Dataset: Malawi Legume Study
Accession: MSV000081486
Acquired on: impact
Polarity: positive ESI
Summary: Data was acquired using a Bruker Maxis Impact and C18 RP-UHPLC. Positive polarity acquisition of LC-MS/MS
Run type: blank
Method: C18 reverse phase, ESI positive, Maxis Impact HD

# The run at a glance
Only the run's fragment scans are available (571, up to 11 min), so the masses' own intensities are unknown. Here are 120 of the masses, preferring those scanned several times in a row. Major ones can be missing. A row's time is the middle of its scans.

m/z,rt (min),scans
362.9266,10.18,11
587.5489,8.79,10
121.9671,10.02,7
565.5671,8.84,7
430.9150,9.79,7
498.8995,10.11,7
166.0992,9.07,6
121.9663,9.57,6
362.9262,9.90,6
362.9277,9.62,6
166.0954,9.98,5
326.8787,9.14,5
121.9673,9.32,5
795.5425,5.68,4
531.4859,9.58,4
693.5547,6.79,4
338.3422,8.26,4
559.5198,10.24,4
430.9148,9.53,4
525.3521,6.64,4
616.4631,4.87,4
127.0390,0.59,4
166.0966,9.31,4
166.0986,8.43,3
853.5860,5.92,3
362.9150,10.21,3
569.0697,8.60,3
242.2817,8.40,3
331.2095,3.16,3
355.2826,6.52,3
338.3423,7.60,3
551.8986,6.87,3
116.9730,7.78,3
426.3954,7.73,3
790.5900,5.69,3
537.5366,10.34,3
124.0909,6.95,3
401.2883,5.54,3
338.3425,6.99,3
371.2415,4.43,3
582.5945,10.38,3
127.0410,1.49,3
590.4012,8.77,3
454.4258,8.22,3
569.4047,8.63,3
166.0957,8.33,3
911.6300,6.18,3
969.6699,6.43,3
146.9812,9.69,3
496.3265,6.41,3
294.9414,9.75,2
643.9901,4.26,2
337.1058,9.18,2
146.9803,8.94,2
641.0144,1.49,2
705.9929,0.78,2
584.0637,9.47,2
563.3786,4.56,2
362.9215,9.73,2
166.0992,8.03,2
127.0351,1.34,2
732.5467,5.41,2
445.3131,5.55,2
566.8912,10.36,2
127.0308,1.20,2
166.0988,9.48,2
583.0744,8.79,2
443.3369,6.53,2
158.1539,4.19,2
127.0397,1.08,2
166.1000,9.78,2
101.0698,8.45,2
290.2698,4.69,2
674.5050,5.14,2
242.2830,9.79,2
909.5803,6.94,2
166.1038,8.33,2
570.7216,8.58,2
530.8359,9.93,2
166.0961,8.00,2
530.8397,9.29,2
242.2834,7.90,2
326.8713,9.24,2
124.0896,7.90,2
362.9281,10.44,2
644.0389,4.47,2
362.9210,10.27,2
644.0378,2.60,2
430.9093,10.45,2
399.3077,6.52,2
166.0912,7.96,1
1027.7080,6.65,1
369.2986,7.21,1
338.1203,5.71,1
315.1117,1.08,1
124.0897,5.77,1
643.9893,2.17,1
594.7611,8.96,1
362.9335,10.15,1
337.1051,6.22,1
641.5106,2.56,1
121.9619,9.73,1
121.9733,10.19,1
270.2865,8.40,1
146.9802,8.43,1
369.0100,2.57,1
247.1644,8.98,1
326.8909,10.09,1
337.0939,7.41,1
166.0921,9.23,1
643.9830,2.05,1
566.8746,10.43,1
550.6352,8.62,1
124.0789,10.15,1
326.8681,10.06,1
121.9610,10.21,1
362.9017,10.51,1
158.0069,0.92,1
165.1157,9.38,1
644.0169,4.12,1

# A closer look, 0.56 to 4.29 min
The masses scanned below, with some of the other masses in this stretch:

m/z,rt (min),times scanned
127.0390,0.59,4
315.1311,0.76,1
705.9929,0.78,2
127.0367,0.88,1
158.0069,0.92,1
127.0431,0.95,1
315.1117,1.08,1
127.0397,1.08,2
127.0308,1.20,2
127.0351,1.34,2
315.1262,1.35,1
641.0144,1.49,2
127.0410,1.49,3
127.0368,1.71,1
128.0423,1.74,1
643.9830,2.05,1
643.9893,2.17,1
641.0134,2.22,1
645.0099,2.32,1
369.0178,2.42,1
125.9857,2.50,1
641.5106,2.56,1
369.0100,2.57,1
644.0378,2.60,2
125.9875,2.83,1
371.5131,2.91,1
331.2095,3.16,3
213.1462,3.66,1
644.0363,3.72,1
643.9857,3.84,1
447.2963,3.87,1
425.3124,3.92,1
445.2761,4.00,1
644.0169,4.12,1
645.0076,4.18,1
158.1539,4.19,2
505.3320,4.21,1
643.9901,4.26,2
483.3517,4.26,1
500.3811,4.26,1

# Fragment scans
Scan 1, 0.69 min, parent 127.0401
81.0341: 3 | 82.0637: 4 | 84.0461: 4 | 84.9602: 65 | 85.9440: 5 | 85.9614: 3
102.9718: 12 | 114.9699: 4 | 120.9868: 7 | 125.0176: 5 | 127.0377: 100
Reads as inorganic or metal-containing ion.

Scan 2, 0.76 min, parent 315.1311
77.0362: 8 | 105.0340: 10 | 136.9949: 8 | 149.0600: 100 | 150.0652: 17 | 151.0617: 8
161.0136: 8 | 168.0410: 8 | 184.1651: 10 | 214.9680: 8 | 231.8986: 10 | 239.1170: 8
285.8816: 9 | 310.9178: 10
Best ion formula, uncertain: C15H20N2NaO4+. This ion alone may not settle the call.
Peak assignments: m/z 168.0410 C9H7NNaO+; m/z 149.0600 C9H9O2+; m/z 136.9949 C3H2N2NaO3+; m/z 105.0340 C7H5O+

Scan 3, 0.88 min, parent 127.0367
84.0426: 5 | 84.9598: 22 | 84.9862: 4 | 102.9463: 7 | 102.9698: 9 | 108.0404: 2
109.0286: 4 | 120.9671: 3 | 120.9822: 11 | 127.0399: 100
Reads as inorganic or metal-containing ion.

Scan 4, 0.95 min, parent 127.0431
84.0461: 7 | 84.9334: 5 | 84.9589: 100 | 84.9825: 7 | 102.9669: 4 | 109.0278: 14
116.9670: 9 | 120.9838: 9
Reads as inorganic or metal-containing ion.

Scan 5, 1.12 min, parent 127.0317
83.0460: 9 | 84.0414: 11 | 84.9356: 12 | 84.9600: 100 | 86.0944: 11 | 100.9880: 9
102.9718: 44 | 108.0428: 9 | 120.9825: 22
Reads as inorganic or metal-containing ion.

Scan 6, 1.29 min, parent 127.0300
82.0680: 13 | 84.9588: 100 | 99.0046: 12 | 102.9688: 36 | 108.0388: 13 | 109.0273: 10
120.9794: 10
Reads as inorganic or metal-containing ion.

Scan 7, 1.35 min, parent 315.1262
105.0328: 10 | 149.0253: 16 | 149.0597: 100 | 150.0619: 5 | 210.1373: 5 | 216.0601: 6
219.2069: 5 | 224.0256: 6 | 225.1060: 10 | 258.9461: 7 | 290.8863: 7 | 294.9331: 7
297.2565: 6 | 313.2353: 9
[M+H]+ of C18H18O5, probably Diethylene glycol dibenzoate, O=C(OCCOCCOC(=O)c1ccccc1)c1ccccc1.
Candidates for C18H18O5 [M+H]+, with the chance of each: Diethylene glycol dibenzoate, O=C(OCCOCCOC(=O)c1ccccc1)c1ccccc1 (0.83); something else (0.17)
Peak assignments: m/z 149.0597 C9H9O2+ (*CCOC(=O)c1ccccc1); m/z 105.0328 C7H5O+ benzoyl

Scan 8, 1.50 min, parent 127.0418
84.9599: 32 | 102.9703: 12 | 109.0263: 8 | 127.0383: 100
Reads as inorganic or metal-containing ion.

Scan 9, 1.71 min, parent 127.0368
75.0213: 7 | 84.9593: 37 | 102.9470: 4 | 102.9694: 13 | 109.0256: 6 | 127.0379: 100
Reads as inorganic or metal-containing ion. A better scan would help confirm this.

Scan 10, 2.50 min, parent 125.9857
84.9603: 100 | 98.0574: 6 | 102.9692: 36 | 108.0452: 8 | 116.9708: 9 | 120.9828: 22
Reads as calcium adduct ion (CaC3H4NO2+).

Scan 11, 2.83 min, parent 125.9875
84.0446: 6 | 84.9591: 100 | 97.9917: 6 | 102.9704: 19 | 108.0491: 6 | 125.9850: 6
Reads as inorganic or metal-containing ion.

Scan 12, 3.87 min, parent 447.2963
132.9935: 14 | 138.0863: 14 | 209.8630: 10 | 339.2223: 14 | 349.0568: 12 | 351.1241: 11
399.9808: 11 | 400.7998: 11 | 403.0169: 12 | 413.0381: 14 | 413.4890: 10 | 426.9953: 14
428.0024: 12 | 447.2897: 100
Best ion formula, uncertain: C21H44NaO8+. This ion alone may not settle the call. Much of the strong signal is not assigned to this ion.

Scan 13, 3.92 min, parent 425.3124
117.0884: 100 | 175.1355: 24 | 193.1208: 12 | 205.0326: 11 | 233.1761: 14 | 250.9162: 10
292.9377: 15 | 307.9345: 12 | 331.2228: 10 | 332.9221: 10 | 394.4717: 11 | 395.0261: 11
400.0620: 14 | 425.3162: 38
Best ion formula, uncertain: C21H45O8+. Much of the strong signal is not assigned to this ion.

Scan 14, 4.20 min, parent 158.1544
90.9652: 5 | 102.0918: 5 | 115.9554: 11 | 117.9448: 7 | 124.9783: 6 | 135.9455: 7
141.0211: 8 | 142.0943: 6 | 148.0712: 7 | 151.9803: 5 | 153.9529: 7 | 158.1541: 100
Best ion formula, uncertain: C9H20NO+. A better scan would help confirm this.

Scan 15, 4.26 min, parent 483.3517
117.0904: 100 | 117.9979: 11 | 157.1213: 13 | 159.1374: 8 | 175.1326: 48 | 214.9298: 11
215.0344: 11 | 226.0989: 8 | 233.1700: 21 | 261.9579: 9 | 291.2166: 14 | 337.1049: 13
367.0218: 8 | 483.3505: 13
[M+H]+ of C24H50O9, probably PPG (8), CC(O)COC(C)COC(C)COC(C)COC(C)COC(C)COC(C)COC(C)CO. Likely class: Organooxygen compounds.
Candidates for C24H50O9 [M+H]+, with the chance of each: PPG (8), CC(O)COC(C)COC(C)COC(C)COC(C)COC(C)COC(C)COC(C)CO (0.83); CC(O)COC(C)COC(C)COC(C)COCC(C)OCC(C)OCC(C)OCC(C)O (0.03); something else (0.14)
Peak assignments: m/z 483.3505 C24H51O9+ (precursor); m/z 291.2166 C15H31O5+; m/z 175.1326 C9H19O3+; m/z 159.1374 C9H19O2+; m/z 157.1213 C9H17O2+; m/z 117.0904 C6H13O2+

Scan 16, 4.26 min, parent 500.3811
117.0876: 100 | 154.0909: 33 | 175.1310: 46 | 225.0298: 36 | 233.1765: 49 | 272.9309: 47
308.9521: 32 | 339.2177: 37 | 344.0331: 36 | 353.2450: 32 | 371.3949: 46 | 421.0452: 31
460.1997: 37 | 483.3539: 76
Appears at about the same time as scan 15, and together they fit one molecule, C24H50O9, as [M+H]+ there and [M+NH4]+ here. From this scan alone: Losses from the precursor: NH3 to 483.3539.

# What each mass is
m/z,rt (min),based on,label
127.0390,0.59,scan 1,probably an inorganic or metal-containing ion
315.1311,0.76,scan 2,tentatively C15H20N2NaO4+
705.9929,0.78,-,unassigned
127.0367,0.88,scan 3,probably an inorganic or metal-containing ion
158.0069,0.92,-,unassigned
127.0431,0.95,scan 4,probably an inorganic or metal-containing ion
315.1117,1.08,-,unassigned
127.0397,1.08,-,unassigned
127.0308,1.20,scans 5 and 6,probably an inorganic or metal-containing ion
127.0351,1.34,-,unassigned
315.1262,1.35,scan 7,"likely Diethylene glycol dibenzoate, C18H18O5 [M+H]+, usually a lab contaminant"
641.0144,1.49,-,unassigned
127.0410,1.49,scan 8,probably an inorganic or metal-containing ion
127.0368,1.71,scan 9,probably an inorganic or metal-containing ion
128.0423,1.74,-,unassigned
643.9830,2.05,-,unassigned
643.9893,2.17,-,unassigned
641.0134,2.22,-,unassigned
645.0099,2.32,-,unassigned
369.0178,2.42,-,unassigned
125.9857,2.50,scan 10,probably a calcium adduct ion
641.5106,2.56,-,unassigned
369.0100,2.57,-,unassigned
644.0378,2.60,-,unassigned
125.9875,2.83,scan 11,probably an inorganic or metal-containing ion
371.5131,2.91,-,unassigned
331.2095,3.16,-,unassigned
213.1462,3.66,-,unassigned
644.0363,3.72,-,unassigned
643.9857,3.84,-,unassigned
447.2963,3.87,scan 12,tentatively C21H44NaO8+ (the spectrum may be mixed)
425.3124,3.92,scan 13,tentatively C21H45O8+ (the spectrum may be mixed)
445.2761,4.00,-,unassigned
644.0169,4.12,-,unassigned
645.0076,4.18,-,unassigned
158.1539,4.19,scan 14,tentatively C9H20NO+
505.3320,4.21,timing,"probably [M+Na]+ of the molecule that gives 483.3517 (likely PPG (8)), usually a lab contaminant"
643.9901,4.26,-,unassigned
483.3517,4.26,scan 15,"likely PPG (8), C24H50O9 [M+H]+, usually a lab contaminant"
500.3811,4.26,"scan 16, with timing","probably [M+NH4]+ of the molecule that gives 483.3517 (likely PPG (8)), usually a lab contaminant"

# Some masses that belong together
- At 4.26 min, 3 masses probably come from one molecule, likely PPG (8) (C24H50O9), usually a lab contaminant: 483.3517 [M+H]+, 505.3320 [M+Na]+ and 500.3811 [M+NH4]+.